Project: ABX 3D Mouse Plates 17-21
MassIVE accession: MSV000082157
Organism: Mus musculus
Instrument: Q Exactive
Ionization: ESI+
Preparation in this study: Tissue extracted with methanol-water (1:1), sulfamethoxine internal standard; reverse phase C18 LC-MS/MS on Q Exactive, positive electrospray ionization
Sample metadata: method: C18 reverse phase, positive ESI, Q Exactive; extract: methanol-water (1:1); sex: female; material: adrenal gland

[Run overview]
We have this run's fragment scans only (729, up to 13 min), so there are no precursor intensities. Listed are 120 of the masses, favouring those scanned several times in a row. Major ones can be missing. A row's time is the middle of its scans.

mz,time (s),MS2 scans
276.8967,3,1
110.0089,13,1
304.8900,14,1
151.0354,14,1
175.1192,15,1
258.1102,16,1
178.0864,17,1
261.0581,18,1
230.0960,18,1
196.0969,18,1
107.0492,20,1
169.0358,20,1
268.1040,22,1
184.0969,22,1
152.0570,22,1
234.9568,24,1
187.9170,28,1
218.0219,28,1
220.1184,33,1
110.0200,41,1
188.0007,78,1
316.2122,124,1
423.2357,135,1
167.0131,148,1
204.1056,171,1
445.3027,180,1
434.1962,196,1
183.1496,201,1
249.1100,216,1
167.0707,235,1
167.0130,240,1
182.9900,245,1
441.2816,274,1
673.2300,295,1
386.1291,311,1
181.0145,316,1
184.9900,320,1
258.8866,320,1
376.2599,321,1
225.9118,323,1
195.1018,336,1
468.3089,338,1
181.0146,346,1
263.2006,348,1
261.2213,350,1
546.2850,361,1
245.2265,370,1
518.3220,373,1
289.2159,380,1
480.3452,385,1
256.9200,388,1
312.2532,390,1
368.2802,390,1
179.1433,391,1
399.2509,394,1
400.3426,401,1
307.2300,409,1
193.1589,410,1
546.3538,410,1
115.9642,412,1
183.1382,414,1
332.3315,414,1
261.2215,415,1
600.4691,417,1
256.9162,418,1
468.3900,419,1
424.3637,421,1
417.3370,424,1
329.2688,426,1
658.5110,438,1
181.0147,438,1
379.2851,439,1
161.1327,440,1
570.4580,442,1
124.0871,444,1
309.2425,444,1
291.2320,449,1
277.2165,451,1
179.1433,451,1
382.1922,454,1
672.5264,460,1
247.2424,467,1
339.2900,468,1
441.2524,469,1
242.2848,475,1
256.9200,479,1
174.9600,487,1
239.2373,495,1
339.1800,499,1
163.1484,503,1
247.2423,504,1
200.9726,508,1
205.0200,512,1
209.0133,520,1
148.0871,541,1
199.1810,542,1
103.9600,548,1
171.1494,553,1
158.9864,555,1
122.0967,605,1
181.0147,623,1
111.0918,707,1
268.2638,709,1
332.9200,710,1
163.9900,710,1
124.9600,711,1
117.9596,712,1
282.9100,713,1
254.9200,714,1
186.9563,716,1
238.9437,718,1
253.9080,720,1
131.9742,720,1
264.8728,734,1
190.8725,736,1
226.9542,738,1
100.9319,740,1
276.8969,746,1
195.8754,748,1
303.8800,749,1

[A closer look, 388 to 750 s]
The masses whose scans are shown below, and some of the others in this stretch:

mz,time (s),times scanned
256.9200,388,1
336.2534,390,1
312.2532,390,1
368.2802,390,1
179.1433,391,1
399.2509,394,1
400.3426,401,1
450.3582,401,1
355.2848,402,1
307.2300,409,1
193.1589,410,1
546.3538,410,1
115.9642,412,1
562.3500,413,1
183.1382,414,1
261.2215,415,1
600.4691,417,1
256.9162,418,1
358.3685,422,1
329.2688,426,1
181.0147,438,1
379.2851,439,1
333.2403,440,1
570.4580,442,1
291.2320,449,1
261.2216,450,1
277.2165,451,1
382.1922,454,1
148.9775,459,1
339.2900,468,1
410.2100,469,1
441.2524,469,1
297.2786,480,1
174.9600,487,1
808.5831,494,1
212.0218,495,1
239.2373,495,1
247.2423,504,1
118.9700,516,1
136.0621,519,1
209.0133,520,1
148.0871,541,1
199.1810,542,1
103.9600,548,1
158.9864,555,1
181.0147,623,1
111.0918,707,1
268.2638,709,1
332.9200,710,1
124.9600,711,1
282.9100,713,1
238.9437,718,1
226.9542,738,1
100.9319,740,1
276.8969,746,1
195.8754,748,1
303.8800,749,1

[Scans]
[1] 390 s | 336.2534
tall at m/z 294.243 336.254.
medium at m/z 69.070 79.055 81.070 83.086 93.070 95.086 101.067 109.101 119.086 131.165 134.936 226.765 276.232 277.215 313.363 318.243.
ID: Ion formula C20H34NO3+; adduct and structure open.
Peak formulas, by exact mass: 336.254: C20H34NO3+ (precursor); 318.243: C20H32NO2+ loss of H2O; 294.243: C18H32NO2+ loss of C2H2O; 276.232: C18H30NO+ loss of C2H4O2; 119.086: C9H11+; 109.101: C8H13+; 95.086: C7H11+; 93.070: C7H9+; 83.086: C6H11+; 81.070: C6H9+; 79.055: C6H7+; 69.070: C5H9+

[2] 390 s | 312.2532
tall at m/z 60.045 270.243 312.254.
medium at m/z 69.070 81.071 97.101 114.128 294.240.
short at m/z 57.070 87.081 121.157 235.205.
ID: Ion formula C18H34NO3+; adduct and structure open.
Peak formulas, by exact mass: 312.254: C18H34NO3+ (precursor); 270.243: C16H32NO2+ loss of C2H2O; 114.128: C7H16N+; 97.101: C7H13+; 87.081: C5H11O+; 81.071: C6H9+; 69.070: C5H9+; 60.045: C2H6NO+; 57.070: C4H9+

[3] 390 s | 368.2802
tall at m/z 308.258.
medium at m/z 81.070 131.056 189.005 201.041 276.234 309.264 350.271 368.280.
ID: Ion formula C21H38NO4+; adduct and structure open.
Peak formulas, by exact mass: 368.280: C21H38NO4+ (precursor); 308.258: C19H34NO2+ loss of C2H4O2; 81.070: C6H9+

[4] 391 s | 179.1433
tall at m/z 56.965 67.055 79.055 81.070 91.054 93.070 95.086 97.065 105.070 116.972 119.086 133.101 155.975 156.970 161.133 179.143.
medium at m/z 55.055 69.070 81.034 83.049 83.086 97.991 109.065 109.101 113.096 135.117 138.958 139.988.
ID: Ion formula C12H19O+; adduct and structure open.
Peak formulas, by exact mass: 179.143: C12H19O+ (precursor); 161.133: C12H17+ loss of H2O; 135.117: C10H15+ loss of C2H4O; 133.101: C10H13+ loss of C2H6O; 119.086: C9H11+ loss of C3H8O; 113.096: C7H13O+ loss of C5H6; 109.101: C8H13+ loss of C4H6O; 109.065: C7H9O+ loss of C5H10; 105.070: C8H9+ loss of C4H10O; 97.065: C6H9O+ loss of C6H10; 95.086: C7H11+ loss of C5H8O; 93.070: C7H9+ loss of C5H10O; 91.054: C7H7+ loss of C5H12O; 83.086: C6H11+ loss of C6H8O; 83.049: C5H7O+ loss of C7H12; 81.070: C6H9+ loss of C6H10O; 81.034: C5H5O+ loss of C7H14; 79.055: C6H7+; 69.070: C5H9+; 67.055: C5H7+; 55.055: C4H7+

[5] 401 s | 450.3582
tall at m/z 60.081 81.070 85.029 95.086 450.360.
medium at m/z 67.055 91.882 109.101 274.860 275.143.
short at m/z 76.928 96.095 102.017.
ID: Ion formula C27H48NO4+; adduct and structure open.
Peak formulas, by exact mass: 450.360: C27H48NO4+ (precursor); 109.101: C8H13+; 95.086: C7H11+; 85.029: C4H5O2+; 81.070: C6H9+; 67.055: C5H7+; 60.081: C3H10N+

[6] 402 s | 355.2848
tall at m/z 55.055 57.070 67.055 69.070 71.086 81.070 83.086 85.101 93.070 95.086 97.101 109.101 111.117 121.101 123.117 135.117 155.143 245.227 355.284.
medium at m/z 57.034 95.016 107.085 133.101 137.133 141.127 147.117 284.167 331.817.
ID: Ion formula C21H39O4+; adduct and structure open.
Peak formulas, by exact mass: 355.284: C21H39O4+ (precursor); 245.227: C18H29+; 155.143: C10H19O+; 147.117: C11H15+; 141.127: C9H17O+; 137.133: C10H17+; 135.117: C10H15+; 133.101: C10H13+; 123.117: C9H15+; 121.101: C9H13+; 111.117: C8H15+; 109.101: C8H13+; 107.085: C8H11+; 97.101: C7H13+; 95.086: C7H11+; 93.070: C7H9+; 85.101: C6H13+; 83.086: C6H11+; 81.070: C6H9+; 71.086: C5H11+; 69.070: C5H9+; 67.055: C5H7+; 57.070: C4H9+; 57.034: C3H5O+; 55.055: C4H7+

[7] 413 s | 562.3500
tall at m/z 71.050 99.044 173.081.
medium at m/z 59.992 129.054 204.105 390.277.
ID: Fragments with one fitting formula: 173.081 C8H13O4+, 99.044 C5H7O2+, 71.050 C4H7O+. No confident formula. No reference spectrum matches.

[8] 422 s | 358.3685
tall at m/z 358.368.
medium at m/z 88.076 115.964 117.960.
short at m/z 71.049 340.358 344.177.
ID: Ion C22H48NO2+, likely [M+H]+ of C22H47NO2; structure open.
Peak formulas, by exact mass: 358.368: C22H48NO2+ (precursor); 340.358: C22H46NO+ loss of H2O; 88.076: C4H10NO+; 71.049: C4H7O+
Candidates for C22H44O2 [M+NH4]+, with the chance of each: behenic-acid, CCCCCCCCCCCCCCCCCCCCCC(=O)O 18%; Butyl stearate, CCCCCCCCCCCCCCCCCC(=O)OCCCC 3%; something else 79%

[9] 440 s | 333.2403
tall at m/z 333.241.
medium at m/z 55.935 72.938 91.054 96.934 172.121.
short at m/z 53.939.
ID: Ion formula C19H34NaO3+; adduct and structure open. This ion alone may not settle the call.

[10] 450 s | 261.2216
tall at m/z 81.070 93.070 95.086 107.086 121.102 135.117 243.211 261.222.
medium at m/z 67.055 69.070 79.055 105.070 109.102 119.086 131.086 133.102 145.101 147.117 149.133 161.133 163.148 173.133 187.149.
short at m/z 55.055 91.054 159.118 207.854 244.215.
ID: A weak lead: FA 18:3, C18H30O2, [M+H-H2O]+.
Peak formulas, by exact mass: 261.222: C18H29O+ (precursor); 243.211: C18H27+ loss of H2O; 187.149: C14H19+ loss of C4H10O; 173.133: C13H17+ loss of C5H12O; 163.148: C12H19+ loss of C6H10O; 161.133: C12H17+; 159.118: C12H15+; 149.133: C11H17+; 147.117: C11H15+; 145.101: C11H13+; 135.117: C10H15+; 133.102: C10H13+; 131.086: C10H11+; 121.102: C9H13+; 119.086: C9H11+; 109.102: C8H13+; 107.086: C8H11+; 105.070: C8H9+; 95.086: C7H11+; 93.070: C7H9+; 91.054: C7H7+; 81.070: C6H9+; 79.055: C6H7+; 69.070: C5H9+; 67.055: C5H7+; 55.055: C4H7+

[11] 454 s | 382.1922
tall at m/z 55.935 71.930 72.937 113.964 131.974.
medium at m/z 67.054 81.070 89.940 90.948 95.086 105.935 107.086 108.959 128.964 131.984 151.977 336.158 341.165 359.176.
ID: Reads as iron adduct ion (FeC18H34N2O3+).

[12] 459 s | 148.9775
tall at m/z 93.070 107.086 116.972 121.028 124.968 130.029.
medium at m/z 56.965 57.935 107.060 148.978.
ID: No confident formula. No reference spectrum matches.

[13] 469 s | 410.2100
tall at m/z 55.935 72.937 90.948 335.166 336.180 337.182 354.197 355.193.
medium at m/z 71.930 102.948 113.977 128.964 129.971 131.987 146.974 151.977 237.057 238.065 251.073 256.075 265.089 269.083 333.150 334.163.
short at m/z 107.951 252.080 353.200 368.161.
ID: Reads as iron adduct ion (FeC16H39N4O2Cl+). A better scan would help confirm this.

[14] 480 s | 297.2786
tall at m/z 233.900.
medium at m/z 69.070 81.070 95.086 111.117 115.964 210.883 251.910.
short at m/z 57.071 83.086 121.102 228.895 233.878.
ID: Fragments with one fitting formula: 111.117 C8H15+, 95.086 C7H11+, 81.070 C6H9+, 69.070 C5H9+. No confident formula. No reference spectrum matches.

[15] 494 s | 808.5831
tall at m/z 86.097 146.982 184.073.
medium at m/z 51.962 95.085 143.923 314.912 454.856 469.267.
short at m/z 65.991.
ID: Ion C44H84NNaO8P+, likely [M+Na]+ of C44H84NO8P; structure open. Likely class: Glycerophospholipids.
Peak formulas, by exact mass: 146.982: C2H5NaO4P+; 95.085: C7H11+; 86.097: C5H12N+

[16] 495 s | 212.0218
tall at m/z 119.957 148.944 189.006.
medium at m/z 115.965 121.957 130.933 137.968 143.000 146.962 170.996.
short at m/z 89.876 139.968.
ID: Likely inorganic or metal-containing ion.

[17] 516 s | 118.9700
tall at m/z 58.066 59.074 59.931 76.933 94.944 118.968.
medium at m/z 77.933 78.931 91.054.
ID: Likely inorganic or metal-containing ion.

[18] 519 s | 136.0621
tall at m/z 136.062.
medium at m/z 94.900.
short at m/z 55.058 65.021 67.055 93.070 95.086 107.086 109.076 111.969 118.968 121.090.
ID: Ion formula probably C5H6N5+.

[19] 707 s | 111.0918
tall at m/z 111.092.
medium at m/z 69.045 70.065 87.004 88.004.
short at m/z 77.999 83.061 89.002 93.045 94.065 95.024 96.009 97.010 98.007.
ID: Ion formula C6H11N2+; adduct and structure open. A better scan would help confirm this.
Peak formulas, by exact mass: 111.092: C6H11N2+ (precursor); 83.061: C4H7N2+ loss of C2H4; 70.065: C4H8N+ loss of C2H3N; 69.045: C3H5N2+ loss of C3H6

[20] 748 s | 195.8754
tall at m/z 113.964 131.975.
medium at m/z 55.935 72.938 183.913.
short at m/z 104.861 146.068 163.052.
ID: Likely inorganic or metal-containing ion.

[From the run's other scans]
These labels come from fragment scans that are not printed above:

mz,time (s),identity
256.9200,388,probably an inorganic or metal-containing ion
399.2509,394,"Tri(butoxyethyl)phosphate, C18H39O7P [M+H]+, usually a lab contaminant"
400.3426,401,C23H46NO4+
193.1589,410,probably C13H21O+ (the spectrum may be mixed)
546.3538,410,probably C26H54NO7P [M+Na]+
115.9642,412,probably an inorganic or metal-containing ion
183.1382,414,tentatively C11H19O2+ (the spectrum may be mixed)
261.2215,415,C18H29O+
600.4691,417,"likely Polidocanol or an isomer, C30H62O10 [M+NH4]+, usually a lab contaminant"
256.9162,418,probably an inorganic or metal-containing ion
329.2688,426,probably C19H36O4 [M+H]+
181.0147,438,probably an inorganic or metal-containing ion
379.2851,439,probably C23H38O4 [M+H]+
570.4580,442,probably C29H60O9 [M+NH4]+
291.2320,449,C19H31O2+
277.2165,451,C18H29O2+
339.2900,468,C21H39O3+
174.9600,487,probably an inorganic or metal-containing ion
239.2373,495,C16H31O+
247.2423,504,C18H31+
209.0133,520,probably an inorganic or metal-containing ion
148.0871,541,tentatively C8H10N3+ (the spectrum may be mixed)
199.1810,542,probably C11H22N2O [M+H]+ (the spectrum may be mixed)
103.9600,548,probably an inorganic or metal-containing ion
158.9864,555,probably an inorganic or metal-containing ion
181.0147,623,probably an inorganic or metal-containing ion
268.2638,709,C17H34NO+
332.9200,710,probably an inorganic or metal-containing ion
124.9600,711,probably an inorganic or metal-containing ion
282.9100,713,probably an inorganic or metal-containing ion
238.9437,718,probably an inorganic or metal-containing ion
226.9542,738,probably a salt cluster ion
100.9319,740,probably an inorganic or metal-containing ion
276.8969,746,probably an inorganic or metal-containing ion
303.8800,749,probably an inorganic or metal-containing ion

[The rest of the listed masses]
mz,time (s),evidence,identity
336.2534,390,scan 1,C20H34NO3+
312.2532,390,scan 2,C18H34NO3+
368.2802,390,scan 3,C21H38NO4+
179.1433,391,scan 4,C12H19O+
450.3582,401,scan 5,C27H48NO4+
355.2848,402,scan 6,C21H39O4+
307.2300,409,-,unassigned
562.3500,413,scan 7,unassigned
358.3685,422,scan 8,probably C22H47NO2 [M+H]+
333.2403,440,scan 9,probably C19H34NaO3+
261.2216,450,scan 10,"tentatively FA 18:3, C18H30O2 [M+H-H2O]+"
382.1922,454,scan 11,probably an iron adduct ion
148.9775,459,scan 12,unassigned
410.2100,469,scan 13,probably an iron adduct ion
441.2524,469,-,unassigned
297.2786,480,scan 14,unassigned
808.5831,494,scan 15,probably C44H84NO8P [M+Na]+
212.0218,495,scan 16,probably an inorganic or metal-containing ion
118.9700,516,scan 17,probably an inorganic or metal-containing ion
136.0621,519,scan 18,tentatively C5H6N5+
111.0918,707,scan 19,probably C6H11N2+
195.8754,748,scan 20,probably an inorganic or metal-containing ion